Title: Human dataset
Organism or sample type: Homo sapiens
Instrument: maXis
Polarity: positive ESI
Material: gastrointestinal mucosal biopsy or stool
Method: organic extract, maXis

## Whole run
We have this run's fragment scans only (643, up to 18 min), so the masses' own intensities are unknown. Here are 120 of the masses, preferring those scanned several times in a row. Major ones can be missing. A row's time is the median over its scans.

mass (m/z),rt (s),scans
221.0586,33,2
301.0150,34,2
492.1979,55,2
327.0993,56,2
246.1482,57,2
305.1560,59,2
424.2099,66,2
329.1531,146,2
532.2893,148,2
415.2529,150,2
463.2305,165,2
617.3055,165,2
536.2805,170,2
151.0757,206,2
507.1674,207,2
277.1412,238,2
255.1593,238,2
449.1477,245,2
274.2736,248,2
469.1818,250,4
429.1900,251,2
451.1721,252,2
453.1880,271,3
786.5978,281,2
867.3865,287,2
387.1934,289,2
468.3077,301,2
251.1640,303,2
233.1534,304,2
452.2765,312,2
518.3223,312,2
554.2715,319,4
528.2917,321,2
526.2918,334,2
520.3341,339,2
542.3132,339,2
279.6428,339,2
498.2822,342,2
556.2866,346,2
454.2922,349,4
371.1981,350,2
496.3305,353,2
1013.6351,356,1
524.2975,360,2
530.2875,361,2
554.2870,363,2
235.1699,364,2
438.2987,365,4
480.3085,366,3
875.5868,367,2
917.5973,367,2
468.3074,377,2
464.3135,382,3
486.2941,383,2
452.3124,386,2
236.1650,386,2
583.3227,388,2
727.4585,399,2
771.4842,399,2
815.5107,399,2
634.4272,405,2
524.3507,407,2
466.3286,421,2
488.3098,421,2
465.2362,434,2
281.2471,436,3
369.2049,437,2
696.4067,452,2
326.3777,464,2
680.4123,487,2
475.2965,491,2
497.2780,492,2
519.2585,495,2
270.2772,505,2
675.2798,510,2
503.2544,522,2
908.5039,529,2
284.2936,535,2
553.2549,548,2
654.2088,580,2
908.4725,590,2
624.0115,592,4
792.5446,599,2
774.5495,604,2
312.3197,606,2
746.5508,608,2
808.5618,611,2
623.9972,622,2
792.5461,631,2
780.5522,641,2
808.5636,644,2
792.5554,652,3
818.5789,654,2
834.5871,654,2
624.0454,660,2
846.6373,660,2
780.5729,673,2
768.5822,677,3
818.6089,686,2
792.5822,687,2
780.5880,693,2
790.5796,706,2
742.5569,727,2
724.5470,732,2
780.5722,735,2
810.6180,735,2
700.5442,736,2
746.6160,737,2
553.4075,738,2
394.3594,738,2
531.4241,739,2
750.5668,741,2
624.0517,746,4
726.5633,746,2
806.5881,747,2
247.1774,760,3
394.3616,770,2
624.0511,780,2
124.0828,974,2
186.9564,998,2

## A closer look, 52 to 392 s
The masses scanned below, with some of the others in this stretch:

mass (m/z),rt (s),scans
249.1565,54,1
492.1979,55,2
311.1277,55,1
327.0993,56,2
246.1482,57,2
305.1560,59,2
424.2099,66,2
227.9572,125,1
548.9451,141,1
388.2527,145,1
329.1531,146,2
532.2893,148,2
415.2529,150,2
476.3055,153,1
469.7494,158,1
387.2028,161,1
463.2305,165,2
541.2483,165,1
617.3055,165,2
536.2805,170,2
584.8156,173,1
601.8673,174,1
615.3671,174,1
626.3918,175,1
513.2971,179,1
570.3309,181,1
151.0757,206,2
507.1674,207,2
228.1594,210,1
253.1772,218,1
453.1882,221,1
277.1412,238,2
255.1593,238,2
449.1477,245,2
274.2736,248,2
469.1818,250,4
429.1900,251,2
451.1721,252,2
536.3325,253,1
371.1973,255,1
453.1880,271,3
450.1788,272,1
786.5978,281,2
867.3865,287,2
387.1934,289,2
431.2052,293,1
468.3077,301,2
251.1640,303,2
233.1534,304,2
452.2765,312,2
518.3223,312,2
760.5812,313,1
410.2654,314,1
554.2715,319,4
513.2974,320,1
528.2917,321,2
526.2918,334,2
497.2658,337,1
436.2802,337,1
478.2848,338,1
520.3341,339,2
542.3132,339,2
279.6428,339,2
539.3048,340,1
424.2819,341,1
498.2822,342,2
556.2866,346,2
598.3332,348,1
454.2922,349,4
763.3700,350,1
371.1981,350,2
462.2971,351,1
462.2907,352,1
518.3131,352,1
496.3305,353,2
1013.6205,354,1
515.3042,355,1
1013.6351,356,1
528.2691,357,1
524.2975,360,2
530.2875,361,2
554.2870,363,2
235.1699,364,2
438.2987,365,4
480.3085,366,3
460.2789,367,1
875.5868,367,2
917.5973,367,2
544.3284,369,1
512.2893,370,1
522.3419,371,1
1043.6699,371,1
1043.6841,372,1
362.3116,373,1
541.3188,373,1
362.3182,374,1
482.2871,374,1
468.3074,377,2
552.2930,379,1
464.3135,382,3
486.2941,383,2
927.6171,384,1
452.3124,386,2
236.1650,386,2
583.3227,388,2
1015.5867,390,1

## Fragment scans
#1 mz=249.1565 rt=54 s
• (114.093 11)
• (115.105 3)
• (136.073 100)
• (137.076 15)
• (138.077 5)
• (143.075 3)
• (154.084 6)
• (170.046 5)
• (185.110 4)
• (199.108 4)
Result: The ion is C12H22N2NaO2+. Another ion of the same compound would help confirm this. Confidence 0.94.

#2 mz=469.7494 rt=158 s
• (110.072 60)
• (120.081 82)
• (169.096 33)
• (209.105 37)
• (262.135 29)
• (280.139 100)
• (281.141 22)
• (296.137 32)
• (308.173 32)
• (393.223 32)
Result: By mass alone: 120.081 C8H10N+.

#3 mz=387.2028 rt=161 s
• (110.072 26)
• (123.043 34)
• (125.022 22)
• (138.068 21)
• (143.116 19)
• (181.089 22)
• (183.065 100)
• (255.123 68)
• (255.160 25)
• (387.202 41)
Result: Mass differences fit C5H8O4 to 255.160.

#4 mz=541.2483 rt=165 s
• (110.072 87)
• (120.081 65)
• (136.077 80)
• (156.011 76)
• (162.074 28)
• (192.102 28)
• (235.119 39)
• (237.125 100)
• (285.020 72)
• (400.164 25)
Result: By mass alone: 120.081 C8H10N+.

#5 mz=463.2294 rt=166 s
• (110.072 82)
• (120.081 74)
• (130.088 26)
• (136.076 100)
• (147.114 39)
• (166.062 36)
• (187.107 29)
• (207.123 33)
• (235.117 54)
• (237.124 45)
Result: By mass alone: 136.076 C8H10NO+, 120.081 C8H10N+.

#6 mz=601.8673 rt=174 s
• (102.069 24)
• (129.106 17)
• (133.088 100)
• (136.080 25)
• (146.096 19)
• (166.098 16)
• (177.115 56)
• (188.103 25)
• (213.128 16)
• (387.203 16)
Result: By mass alone: 146.096 C10H12N+.

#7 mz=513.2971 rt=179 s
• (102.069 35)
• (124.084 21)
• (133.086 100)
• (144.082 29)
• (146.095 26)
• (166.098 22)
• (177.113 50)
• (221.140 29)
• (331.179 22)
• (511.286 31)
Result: Unassigned.

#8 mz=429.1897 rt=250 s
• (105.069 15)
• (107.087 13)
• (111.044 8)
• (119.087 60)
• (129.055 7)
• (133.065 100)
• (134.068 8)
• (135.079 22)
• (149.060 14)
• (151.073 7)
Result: The ion is C24H29O7+. Confidence 0.92.

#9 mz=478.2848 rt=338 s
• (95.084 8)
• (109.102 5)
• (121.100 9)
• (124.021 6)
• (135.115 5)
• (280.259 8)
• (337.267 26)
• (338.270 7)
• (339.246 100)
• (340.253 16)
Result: Mass differences fit C2H8NO4P to 337.267. By mass alone: 109.102 C8H13+.

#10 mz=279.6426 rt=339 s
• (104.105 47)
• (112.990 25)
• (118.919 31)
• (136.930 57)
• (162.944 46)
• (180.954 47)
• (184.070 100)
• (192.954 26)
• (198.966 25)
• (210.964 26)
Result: No annotation.

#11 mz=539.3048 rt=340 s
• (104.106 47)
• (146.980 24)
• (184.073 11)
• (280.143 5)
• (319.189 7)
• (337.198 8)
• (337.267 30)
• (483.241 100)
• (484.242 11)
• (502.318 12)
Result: Mass differences fit C4H8 to 483.241. Best ion formula, uncertain: C24H48N2O9P+. Another ion of the same compound would help confirm this. Much of the strong signal is not assigned to this ion.

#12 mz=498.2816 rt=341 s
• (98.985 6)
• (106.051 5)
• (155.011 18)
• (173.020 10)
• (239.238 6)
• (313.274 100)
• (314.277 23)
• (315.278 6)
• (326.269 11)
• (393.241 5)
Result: Probably LPS 16:0, C22H44NO9P, as [M+H]+. Confidence 0.76.

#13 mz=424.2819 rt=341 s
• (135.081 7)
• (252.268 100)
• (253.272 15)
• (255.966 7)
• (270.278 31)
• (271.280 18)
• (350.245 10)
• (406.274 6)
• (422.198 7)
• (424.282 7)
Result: Fragment formulas: 350.245 C17H37NO4P+, 270.278 C17H36NO+, 252.268 C17H34N+, 135.081 C9H11O+. Best ion formula, uncertain: C20H43NO6P+. Confidence 0.56.

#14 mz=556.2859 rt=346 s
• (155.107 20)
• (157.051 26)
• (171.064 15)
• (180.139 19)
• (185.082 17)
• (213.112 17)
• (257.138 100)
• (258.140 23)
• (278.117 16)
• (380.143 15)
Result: Best ion formula, uncertain: C26H47NNaO8S+. Another ion of the same compound would help confirm this. Confidence 0.52.

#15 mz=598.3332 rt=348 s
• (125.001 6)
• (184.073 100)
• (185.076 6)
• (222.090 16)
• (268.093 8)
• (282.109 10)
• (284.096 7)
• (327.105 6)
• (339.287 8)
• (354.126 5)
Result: Best ion formula, uncertain: C27H53NO11P+. Another ion of the same compound would help confirm this. Confidence 0.63.

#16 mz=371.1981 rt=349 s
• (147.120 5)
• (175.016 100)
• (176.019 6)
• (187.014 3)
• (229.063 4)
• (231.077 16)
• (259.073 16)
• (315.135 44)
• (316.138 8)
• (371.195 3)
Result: Mass differences fit C4H8 to 315.135. Assigned ions: 315.135 C15H24O5P+, 259.073 C11H16O5P+, 231.077 C10H16O4P+, 175.016 C6H8O4P+. Likely formula C19H31O5P ([M+H]+, ion C19H32O5P+). Confidence 0.75.
Candidates for C19H31O5P [M+H]+, with the chance of each: CC1(CO)COP(=O)(Oc2ccc(C(C)(C)C)cc2C(C)(C)C)OC1 (in silico): 15% | something else: 85%

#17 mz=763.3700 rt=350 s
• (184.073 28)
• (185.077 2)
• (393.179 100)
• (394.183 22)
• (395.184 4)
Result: Comes out with scan 16, and together they fit one molecule, C19H31O5P, as [M+H]+ there and [2M+Na]+ here. The ion is then C38H62NaO10P2+.

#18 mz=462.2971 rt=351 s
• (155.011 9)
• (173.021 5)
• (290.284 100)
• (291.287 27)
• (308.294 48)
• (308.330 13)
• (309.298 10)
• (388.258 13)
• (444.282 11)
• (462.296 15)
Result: Probably LPE O-18:3, C23H44NO6P, as [M+H]+. Confidence 0.85.

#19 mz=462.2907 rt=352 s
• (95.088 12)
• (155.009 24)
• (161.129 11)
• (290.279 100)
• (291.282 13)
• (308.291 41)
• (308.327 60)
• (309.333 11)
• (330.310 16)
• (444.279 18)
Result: Mass differences fit H2O to 444.279.

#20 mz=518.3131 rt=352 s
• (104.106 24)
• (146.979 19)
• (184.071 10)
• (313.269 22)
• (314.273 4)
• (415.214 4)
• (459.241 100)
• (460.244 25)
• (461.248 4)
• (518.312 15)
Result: Mass differences fit C3H9N to 459.241. By mass alone: 104.106 C5H14NO+.

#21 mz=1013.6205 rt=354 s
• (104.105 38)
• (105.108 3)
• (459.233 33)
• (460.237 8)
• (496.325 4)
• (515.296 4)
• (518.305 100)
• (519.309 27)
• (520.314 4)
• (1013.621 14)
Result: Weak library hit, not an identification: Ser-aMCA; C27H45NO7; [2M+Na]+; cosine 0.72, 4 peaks.

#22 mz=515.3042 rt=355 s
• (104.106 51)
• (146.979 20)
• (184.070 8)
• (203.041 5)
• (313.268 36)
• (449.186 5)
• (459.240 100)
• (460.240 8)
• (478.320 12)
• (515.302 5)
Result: Mass differences fit C4H8 to 459.240. By mass alone: 104.106 C5H14NO+.

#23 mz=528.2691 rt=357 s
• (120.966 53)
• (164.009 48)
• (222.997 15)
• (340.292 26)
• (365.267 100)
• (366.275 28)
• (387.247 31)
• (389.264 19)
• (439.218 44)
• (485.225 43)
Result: Best ion formula, uncertain: C24H44NNaO8P+.

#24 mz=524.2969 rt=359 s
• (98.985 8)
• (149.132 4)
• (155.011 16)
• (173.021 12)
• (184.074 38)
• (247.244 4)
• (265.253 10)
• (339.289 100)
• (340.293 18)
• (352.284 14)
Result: A weak lead: LPS 18:1, C24H46NO9P, [M+H]+. Confidence 0.65.

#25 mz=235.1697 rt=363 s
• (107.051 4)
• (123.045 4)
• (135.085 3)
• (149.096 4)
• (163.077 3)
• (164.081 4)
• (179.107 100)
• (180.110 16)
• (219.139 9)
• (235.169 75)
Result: Mass differences fit C4H8 to 179.107. Likely formula C15H22O2 ([M+H]+, ion C15H23O2+). A better scan would help confirm this. Confidence 0.87.

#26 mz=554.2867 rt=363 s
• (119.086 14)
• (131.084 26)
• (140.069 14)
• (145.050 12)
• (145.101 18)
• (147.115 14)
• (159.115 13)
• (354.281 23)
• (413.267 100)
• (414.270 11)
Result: Mass differences fit C2H8NO4P to 413.267. By mass alone: 145.101 C11H13+, 119.086 C9H11+.

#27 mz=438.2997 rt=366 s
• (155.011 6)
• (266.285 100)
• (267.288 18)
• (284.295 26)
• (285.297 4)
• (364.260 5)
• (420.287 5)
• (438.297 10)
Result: [M+H]+ of LPE O-16:1, C21H44NO6P; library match, given at the level the spectrum supports. Double-bond position and branching are not determined.

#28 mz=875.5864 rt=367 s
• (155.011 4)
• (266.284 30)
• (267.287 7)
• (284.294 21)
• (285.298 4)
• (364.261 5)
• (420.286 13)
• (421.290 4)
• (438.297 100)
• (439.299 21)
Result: Comes out with scan 27, and the two masses fit one molecule, C21H44NO6P, as [M+H]+ there and [2M+H]+ here. So this ion is probably C42H89N2O12P2+.

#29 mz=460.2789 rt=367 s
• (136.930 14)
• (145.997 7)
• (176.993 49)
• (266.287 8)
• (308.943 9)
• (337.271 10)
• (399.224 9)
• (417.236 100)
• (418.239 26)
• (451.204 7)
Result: Appears at about the same time as scan 27, and together they fit one molecule, C21H44NO6P, as [M+H]+ there and [M+Na]+ here. That would make the ion C21H44NNaO6P+.

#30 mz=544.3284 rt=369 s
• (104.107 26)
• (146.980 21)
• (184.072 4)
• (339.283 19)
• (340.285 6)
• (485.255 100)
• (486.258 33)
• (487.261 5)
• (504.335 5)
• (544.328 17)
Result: Mass differences fit C3H9N to 485.255. By mass alone: 104.107 C5H14NO+.

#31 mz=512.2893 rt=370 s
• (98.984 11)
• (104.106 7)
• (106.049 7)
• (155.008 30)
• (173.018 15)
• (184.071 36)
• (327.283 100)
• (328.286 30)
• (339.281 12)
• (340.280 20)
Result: By mass alone: 106.049 C3H8NO3+, 104.106 C5H14NO+.

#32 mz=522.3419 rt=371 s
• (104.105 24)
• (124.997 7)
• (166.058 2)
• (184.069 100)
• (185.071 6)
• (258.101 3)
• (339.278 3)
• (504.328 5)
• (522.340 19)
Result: Best ion formula, uncertain: C29H48NO7+. Another ion of the same compound would help confirm this. Much of the strong signal is not assigned to this ion.

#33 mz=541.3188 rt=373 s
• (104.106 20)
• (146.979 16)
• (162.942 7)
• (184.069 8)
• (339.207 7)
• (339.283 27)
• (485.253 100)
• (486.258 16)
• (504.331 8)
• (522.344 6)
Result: Mass differences fit C4H8 to 485.253. By mass alone: 104.106 C5H14NO+.

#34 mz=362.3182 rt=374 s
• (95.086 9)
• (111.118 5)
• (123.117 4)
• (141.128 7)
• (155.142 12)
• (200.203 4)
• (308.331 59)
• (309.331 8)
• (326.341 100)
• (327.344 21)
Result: Mass differences fit HCl to 326.341. Best ion formula, uncertain: C21H45ClNO+. Confidence 0.59.

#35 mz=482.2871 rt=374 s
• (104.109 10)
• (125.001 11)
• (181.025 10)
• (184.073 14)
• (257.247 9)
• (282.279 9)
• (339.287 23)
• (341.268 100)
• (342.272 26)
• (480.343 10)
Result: The ion is C22H45NO8P+. Confidence 0.99. Likely class: Glycerophospholipids.

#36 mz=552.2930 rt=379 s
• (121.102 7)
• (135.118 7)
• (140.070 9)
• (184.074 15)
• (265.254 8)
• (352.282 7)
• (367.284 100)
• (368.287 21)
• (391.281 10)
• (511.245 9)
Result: Likely formula C25H46NO10P ([M+H]+, ion C25H47NO10P+). Confidence 0.94. Likely class: Glycerophospholipids.
Candidates for C25H46NO10P [M+H]+, with the chance of each: CCCCCCCCC=CCCCCCCCC(=O)OCC(COP(=O)(O)OCC(N)C(=O)O)OC=O (in silico): 8% | CCCCCCCCC=CCCCCCCCC(=O)OC(COC=O)COP(=O)(O)OCC(N)C(=O)O (in silico): 6% | something else: 86%

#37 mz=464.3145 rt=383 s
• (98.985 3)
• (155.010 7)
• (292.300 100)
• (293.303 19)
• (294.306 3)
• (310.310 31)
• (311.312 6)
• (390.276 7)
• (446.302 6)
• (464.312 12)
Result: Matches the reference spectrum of LPE O-18:2: C23H46NO6P, ion [M+H]+. Belongs to ether lysophosphatidylethanolamine.

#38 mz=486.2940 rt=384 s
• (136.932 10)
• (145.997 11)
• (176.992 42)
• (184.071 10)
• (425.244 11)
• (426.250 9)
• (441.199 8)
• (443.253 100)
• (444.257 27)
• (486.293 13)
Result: Appears at about the same time as scan 37, and the two masses fit one molecule, C23H46NO6P, as [M+H]+ there and [M+Na]+ here. Fragment formulas: 443.253 C21H41NaO6P+, 425.244 C21H39NaO5P+, 176.992 C3H7NaO5P+, 145.997 C2H6NNaO3P+. A weak lead: LPE O-18:2, C23H46NO6P, [M+Na]+. Confidence 0.59.

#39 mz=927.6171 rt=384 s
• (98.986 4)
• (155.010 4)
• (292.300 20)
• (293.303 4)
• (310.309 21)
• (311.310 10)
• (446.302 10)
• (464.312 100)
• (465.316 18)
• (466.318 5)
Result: Appears at about the same time as scan 37, and together they fit one molecule, C23H46NO6P, as [M+H]+ there and [2M+H]+ here. That would make the ion C46H93N2O12P2+.

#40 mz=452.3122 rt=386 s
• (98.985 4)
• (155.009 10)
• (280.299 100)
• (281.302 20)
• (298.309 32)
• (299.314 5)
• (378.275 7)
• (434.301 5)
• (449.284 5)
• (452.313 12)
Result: Probably LPE O-17:1, C22H46NO6P, as [M+H]+. Confidence 0.87.

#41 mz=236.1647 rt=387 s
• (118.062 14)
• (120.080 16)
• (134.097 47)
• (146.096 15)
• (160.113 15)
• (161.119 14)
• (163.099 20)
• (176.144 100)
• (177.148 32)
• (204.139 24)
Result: The ion is C14H22NO2+. Confidence 0.97.

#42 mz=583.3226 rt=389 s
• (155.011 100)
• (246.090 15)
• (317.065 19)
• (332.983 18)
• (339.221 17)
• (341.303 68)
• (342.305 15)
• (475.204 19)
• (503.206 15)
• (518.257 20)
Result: Best ion formula, uncertain: C32H48NaO8+. A better scan would help confirm this. Much of the strong signal is not assigned to this ion.

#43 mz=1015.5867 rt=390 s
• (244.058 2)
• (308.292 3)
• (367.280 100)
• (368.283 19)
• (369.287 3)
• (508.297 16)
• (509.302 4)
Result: The ion is C48H93N2O16P2+. Confidence 0.97. Likely class: Glycerophospholipids.
Candidates for C24H46NO8P [2M+H]+, with the chance of each: CCCCCCCCC=CCCCCCCCC(=O)OCC(COP(=O)(O)OCCN)OC=O (in silico): 13% | CCCCCCCCC=CCCCCCCCC(=O)OC(COC=O)COP(=O)(O)OCCN (in silico): 8% | something else: 79%

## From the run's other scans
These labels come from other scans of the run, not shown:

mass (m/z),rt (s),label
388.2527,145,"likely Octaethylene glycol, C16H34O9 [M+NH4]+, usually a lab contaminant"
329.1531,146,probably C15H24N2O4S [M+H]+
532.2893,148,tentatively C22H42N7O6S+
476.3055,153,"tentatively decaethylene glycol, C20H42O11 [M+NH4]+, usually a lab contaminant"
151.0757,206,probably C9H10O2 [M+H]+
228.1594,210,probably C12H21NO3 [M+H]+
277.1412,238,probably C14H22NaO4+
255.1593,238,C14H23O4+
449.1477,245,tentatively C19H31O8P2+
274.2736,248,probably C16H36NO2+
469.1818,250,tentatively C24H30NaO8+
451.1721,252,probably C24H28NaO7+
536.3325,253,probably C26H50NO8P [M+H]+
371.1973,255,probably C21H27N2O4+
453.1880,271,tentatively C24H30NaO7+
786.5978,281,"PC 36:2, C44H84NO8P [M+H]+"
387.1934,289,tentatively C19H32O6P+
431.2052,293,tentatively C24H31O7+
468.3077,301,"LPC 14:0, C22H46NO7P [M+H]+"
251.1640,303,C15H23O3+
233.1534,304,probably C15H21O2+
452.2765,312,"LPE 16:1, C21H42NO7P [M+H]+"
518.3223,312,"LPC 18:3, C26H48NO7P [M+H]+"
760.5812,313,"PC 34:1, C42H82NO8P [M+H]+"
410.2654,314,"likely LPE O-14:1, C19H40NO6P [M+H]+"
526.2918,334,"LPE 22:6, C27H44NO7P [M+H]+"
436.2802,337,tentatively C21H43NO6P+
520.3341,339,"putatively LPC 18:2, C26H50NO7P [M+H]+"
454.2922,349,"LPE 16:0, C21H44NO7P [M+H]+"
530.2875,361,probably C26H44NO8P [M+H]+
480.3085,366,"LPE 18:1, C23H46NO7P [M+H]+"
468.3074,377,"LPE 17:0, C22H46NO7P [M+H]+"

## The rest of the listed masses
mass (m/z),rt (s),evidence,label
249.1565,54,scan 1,probably C12H22N2NaO2+
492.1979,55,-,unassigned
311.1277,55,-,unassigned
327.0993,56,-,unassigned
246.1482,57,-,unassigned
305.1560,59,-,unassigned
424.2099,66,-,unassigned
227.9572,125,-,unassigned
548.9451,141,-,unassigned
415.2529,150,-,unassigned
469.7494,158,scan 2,unassigned
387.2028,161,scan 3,unassigned
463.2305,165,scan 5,unassigned
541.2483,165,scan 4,unassigned
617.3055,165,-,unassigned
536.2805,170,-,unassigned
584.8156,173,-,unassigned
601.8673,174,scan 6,unassigned
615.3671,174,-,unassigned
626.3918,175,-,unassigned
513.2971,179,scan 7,unassigned
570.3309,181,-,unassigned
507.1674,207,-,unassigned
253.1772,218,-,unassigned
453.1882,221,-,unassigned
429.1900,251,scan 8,C24H29O7+
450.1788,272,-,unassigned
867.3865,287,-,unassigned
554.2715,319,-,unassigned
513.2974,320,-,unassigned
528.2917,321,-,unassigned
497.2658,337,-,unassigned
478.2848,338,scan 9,unassigned
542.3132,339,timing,probably [M+Na]+ of the molecule that gives 520.3341 (putatively LPC 18:2)
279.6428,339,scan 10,unassigned
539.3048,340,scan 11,tentatively C24H48N2O9P+ (the spectrum may be mixed)
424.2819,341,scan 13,tentatively C20H43NO6P+
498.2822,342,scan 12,"likely LPS 16:0, C22H44NO9P [M+H]+"
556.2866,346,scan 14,tentatively C26H47NNaO8S+
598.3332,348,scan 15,tentatively C27H53NO11P+
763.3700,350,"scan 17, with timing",probably [2M+Na]+ of the molecule that gives 371.1981 (C19H31O5P)
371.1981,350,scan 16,probably C19H31O5P [M+H]+
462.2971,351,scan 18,"likely LPE O-18:3, C23H44NO6P [M+H]+"
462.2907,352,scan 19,unassigned
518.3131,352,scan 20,unassigned
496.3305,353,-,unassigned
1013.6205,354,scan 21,unassigned
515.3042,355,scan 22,unassigned
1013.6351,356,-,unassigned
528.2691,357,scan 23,tentatively C24H44NNaO8P+
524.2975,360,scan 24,"tentatively LPS 18:1, C24H46NO9P [M+H]+"
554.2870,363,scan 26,unassigned
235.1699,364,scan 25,probably C15H22O2 [M+H]+
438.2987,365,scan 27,"putatively LPE O-16:1, C21H44NO6P [M+H]+"
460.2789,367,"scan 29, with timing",probably [M+Na]+ of the molecule that gives 438.2987 (putatively LPE O-16:1)
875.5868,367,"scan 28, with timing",probably [2M+H]+ of the molecule that gives 438.2987 (putatively LPE O-16:1)
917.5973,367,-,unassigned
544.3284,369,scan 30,unassigned
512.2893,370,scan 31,unassigned
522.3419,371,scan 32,tentatively C29H48NO7+ (the spectrum may be mixed)
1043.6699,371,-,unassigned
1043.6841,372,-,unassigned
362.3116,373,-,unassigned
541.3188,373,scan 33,unassigned
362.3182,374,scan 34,tentatively C21H45ClNO+
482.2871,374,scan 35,C22H45NO8P+
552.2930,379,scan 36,probably C25H46NO10P [M+H]+
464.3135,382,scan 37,"putatively LPE O-18:2, C23H46NO6P [M+H]+"
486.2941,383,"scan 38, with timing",probably [M+Na]+ of the molecule that gives 464.3135 (putatively LPE O-18:2)
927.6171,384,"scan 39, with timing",probably [2M+H]+ of the molecule that gives 464.3135 (putatively LPE O-18:2)
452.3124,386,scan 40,"likely LPE O-17:1, C22H46NO6P [M+H]+"
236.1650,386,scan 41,C14H22NO2+
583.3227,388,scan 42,tentatively C32H48NaO8+ (the spectrum may be mixed)
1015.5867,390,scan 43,C48H93N2O16P2+

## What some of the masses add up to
- At 339 s, 2 masses probably come from one molecule, putatively LPC 18:2 (C26H50NO7P): 520.3341 [M+H]+ and 542.3132 [M+Na]+.
- At 350 s, 2 masses probably come from one molecule, C19H31O5P: 371.1981 [M+H]+ and 763.3700 [2M+Na]+.
- At 365 s, 3 masses probably come from one molecule, putatively LPE O-16:1 (C21H44NO6P): 438.2987 [M+H]+, 460.2789 [M+Na]+ and 875.5868 [2M+H]+.
- At 382 s, 3 masses probably come from one molecule, putatively LPE O-18:2 (C23H46NO6P): 464.3135 [M+H]+, 486.2941 [M+Na]+ and 927.6171 [2M+H]+.